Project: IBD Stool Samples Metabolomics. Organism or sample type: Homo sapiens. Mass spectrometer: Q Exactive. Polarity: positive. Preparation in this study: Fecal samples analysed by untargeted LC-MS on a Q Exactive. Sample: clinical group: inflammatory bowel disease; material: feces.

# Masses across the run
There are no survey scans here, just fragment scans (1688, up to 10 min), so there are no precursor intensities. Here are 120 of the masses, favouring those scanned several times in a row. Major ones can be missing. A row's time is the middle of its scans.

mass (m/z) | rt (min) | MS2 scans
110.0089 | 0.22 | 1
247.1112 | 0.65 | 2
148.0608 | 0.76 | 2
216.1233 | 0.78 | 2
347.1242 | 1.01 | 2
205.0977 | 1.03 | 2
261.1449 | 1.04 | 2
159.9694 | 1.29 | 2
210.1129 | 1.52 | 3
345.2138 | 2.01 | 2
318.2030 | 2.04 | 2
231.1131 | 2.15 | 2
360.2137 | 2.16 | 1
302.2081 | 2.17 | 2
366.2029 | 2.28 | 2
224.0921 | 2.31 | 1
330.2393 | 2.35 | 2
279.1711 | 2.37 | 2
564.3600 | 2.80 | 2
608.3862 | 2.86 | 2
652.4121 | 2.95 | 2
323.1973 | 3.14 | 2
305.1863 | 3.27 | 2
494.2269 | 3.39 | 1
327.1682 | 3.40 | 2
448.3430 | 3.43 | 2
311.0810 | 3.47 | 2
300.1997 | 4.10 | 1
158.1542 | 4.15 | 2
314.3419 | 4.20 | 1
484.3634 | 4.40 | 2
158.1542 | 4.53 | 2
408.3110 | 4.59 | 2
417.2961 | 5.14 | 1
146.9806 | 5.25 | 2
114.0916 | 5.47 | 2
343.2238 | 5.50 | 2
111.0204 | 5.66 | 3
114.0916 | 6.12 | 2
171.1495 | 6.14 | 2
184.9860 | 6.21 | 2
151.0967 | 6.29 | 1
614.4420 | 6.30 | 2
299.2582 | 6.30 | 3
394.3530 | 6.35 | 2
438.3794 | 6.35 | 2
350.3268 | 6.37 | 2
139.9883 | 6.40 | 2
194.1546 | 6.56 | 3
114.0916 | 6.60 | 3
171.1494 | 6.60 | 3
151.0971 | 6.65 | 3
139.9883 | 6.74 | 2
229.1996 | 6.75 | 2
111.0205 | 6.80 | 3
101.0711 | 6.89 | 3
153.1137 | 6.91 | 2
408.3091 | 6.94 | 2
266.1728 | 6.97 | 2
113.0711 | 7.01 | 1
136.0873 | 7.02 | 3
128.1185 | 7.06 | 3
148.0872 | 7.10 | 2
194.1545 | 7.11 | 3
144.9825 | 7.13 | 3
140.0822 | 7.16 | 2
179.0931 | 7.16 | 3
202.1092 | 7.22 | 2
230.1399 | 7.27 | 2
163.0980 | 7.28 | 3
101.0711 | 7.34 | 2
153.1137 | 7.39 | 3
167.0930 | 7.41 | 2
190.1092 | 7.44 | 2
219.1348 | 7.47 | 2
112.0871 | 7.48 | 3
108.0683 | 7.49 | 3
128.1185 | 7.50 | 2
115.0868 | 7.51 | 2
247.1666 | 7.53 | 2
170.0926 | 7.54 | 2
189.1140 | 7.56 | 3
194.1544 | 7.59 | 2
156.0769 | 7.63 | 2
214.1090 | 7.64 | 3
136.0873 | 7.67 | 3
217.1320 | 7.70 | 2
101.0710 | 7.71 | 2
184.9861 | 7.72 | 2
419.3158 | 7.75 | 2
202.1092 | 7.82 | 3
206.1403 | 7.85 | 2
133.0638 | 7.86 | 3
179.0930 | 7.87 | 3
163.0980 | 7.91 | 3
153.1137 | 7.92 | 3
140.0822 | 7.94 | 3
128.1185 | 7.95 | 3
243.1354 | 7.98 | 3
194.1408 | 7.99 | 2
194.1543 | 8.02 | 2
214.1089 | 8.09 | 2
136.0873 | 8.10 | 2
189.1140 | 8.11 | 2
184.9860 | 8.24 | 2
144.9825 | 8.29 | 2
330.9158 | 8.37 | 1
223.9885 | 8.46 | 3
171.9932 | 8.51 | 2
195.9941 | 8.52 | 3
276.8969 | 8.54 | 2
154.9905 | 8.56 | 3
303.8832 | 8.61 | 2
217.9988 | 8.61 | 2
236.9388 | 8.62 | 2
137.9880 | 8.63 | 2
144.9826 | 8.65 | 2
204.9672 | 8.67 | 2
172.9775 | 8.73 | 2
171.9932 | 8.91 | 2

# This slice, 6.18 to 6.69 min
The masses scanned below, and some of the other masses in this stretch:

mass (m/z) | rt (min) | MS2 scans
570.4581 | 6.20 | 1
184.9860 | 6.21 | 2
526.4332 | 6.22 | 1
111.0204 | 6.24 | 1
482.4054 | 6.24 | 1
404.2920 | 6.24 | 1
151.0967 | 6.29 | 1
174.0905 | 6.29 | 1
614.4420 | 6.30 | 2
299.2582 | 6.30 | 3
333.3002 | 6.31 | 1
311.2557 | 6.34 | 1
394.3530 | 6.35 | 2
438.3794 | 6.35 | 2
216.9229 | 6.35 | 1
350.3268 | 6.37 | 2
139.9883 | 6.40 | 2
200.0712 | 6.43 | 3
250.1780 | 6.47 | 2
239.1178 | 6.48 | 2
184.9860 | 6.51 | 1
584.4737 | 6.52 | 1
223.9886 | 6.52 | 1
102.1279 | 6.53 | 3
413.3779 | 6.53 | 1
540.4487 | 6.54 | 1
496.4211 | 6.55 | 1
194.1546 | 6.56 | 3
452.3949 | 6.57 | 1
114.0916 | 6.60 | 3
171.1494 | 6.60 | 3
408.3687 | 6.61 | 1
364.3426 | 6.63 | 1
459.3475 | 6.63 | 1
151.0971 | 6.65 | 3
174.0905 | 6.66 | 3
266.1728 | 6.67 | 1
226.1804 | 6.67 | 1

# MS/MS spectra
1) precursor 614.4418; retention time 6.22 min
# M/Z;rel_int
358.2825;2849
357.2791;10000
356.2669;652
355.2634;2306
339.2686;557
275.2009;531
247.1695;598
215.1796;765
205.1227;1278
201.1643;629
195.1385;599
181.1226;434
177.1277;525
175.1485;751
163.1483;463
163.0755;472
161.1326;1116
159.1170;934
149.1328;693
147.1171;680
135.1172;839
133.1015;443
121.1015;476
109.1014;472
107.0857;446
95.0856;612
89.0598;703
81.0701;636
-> Best ion formula, uncertain: C37H60NO6+.

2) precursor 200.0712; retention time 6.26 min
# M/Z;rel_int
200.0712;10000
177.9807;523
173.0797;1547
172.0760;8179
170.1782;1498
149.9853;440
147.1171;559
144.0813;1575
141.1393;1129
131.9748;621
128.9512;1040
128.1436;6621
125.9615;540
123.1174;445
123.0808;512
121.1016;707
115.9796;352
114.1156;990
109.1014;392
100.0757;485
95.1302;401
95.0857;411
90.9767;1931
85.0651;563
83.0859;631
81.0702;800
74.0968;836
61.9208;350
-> Best ion formula, uncertain: C12H10NO2+. The call may need more than this one scan.

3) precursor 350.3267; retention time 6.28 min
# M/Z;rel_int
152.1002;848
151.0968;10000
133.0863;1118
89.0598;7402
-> Tentatively 2-[2-(2-tridecoxyethoxy)ethoxy]ethanol, CCCCCCCCCCCCCOCCOCCOCCO or a related isomer (C19H40O4, [M+NH4]+). Class: Organooxygen compounds.

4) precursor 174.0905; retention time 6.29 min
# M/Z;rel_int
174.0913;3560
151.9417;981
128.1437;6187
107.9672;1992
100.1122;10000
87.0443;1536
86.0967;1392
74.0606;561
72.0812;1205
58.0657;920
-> Fragments with one fitting formula: 100.1122 C6H14N+, 86.0967 C5H12N+, 74.0606 C3H8NO+, 72.0812 C4H10N+, 58.0657 C3H8N+.

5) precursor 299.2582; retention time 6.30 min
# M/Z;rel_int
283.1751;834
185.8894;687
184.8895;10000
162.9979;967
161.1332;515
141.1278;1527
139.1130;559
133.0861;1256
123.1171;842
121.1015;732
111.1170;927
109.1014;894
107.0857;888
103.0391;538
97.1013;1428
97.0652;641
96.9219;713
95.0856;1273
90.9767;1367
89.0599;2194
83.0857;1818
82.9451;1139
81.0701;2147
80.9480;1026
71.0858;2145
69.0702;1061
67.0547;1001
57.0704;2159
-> Composition C18H35O3+; not identified further.

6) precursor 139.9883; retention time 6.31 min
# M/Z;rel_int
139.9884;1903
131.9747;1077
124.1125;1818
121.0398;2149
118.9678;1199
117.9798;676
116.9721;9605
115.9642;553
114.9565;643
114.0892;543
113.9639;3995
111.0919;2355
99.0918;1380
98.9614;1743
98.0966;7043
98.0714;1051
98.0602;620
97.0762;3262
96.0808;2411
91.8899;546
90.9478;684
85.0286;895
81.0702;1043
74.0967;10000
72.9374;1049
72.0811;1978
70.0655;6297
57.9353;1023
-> Reads as inorganic or metal-containing ion. A better scan would help confirm this.

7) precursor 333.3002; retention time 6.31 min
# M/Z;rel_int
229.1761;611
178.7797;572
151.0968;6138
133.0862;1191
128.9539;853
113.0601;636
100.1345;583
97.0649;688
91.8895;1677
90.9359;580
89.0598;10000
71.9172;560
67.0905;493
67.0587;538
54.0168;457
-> Comes out with scan 3, and the two masses fit one molecule, C19H40O4, as [M+NH4]+ there and [M+H]+ here. Tentatively 2-[2-(2-tridecoxyethoxy)ethoxy]ethanol, CCCCCCCCCCCCCOCCOCCOCCO or a related isomer (C19H40O4, [M+H]+). Class: Organooxygen compounds.

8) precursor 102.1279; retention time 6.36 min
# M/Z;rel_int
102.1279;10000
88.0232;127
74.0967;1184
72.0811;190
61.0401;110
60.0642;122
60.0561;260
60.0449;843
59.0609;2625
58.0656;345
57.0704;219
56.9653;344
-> Composition C6H16N+; not identified further.

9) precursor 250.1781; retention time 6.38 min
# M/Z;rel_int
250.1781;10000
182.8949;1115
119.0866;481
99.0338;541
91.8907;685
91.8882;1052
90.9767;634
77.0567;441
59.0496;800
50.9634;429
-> Composition C13H25NNaO2+; not identified further. Another ion of the same compound would help confirm this.

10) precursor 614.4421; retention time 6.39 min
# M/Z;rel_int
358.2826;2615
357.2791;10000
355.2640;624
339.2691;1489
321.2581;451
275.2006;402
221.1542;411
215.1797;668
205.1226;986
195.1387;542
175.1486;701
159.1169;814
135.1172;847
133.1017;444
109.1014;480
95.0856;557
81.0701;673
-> Best ion formula, uncertain: C37H60NO6+.

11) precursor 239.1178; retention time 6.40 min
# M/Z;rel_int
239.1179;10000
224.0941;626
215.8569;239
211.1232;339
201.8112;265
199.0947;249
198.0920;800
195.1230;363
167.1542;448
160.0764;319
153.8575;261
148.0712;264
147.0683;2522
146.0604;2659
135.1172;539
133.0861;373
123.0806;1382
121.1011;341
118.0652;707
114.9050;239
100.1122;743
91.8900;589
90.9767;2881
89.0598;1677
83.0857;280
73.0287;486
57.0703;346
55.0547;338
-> Best ion formula, uncertain: C15H15N2O+. The call may need more than this one scan.

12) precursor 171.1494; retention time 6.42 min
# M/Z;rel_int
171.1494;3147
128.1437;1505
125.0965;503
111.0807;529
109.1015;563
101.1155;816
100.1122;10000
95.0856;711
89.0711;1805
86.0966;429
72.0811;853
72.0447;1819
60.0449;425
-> C9H19N2O+; most likely C9H18N2O as [M+H]+. No structure assigned.
Chance of each structure for C9H18N2O [M+H]+: 3-amino-N-cyclohexylpropanamide, NCCC(=O)NC1CCCCC1, p=4% | 1-Cyclohexyl-3-ethylurea, CCNC(=O)NC1CCCCC1, p=4% | 2-amino-N-cyclohexylpropanamide, CC(N)C(=O)NC1CCCCC1, p=3% | other, p=89%

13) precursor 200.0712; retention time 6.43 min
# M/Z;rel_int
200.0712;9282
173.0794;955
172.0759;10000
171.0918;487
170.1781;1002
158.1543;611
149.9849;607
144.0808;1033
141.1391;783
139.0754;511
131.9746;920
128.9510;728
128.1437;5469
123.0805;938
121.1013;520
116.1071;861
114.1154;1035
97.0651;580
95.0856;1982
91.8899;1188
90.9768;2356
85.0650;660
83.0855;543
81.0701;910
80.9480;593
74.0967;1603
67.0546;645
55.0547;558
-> Best ion formula, uncertain: C12H10NO2+. The call may need more than this one scan.

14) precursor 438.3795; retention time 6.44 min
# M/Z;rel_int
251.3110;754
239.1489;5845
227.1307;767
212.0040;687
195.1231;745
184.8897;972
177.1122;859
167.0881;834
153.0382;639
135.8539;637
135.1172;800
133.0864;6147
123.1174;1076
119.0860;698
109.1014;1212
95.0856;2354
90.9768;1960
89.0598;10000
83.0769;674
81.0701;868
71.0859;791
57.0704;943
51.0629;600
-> C23H52NO6+; most likely C23H48O6 as [M+NH4]+. No structure assigned. Class: Organooxygen compounds.
Chance of each structure for C23H48O6 [M+NH4]+: 2-[2-[2-[2-(2-tridecoxyethoxy)ethoxy]ethoxy]ethoxy]ethanol, CCCCCCCCCCCCCOCCOCCOCCOCCOCCO, p=13% | CCCCCCCCCCCC(C)OCCOCCOCCOCCOCCO (in silico), p=8% | CCCCCCCC(CCCCC)OCCOCCOCCOCCOCCO, p=3% | other, p=76%

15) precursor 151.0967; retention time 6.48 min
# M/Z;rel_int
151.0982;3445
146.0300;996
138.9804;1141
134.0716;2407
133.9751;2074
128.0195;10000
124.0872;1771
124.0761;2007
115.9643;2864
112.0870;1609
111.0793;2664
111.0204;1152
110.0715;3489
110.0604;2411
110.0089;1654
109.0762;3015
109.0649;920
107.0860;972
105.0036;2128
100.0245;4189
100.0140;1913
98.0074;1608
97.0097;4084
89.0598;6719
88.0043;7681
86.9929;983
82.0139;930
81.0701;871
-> Composition C6H15O4+; not identified further. Much of the strong signal is not assigned to this ion.

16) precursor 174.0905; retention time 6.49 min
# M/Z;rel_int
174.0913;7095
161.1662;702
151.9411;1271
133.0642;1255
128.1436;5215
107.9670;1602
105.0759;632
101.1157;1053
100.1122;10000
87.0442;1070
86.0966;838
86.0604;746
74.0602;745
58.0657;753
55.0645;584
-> Fragments with one fitting formula: 100.1122 C6H14N+, 86.0966 C5H12N+, 86.0604 C4H8NO+, 74.0602 C3H8NO+, 58.0657 C3H8N+.

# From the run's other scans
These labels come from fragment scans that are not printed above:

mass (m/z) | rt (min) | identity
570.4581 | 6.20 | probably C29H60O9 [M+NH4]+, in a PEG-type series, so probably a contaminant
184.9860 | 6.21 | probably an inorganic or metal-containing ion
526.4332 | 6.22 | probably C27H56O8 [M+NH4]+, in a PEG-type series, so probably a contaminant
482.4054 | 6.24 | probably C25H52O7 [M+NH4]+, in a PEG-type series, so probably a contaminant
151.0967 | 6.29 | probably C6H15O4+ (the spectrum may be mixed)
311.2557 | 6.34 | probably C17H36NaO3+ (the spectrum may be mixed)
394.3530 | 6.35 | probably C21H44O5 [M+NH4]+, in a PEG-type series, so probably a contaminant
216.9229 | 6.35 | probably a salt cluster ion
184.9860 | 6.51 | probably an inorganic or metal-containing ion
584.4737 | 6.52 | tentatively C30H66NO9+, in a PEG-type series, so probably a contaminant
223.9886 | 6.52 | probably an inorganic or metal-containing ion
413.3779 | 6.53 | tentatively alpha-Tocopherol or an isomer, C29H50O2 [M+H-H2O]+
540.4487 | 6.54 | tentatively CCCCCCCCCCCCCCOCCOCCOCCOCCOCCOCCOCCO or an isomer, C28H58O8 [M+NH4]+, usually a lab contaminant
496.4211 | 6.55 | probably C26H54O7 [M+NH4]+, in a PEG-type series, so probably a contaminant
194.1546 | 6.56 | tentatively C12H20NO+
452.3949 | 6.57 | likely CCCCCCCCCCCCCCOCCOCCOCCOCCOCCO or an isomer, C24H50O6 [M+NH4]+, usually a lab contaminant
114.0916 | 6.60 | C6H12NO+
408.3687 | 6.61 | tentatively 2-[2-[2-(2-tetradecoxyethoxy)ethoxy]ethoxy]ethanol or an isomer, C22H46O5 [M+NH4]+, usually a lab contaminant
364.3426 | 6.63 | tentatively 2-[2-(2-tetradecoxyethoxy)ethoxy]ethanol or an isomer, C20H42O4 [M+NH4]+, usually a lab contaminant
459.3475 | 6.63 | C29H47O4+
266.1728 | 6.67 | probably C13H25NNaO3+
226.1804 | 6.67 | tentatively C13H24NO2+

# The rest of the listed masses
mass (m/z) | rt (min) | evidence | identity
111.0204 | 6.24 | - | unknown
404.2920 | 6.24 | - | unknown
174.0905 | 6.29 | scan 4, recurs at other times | unknown (perhaps background, or a peak's tail)
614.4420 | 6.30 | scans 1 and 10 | tentatively C37H60NO6+
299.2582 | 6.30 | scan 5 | C18H35O3+
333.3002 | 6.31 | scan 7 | tentatively 2-[2-(2-tridecoxyethoxy)ethoxy]ethanol or an isomer, C19H40O4 [M+H]+, usually a lab contaminant
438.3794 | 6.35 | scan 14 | probably C23H48O6 [M+NH4]+, in a PEG-type series, so probably a contaminant
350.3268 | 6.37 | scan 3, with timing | probably [M+NH4]+ of the molecule that gives 333.3002 (tentatively 2-[2-(2-tridecoxyethoxy)ethoxy]ethanol or an isomer), usually a lab contaminant
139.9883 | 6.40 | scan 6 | probably an inorganic or metal-containing ion
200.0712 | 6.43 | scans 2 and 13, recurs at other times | tentatively C12H10NO2+ (perhaps background, or a peak's tail)
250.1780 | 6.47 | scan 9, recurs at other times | probably C13H25NNaO2+ (perhaps background, or a peak's tail)
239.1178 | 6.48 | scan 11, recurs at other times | tentatively C15H15N2O+ (perhaps background, or a peak's tail)
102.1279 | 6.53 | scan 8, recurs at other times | probably C6H16N+ (perhaps background, or a peak's tail)
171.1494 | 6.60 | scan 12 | probably C9H18N2O [M+H]+
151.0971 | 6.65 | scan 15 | probably C6H15O4+ (the spectrum may be mixed)
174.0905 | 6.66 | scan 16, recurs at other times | unknown (perhaps background, or a peak's tail)

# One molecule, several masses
- At 6.31 min, 2 masses probably come from one molecule, tentatively 2-[2-(2-tridecoxyethoxy)ethoxy]ethanol or an isomer (C19H40O4), usually a lab contaminant: 333.3002 [M+H]+ and 350.3268 [M+NH4]+.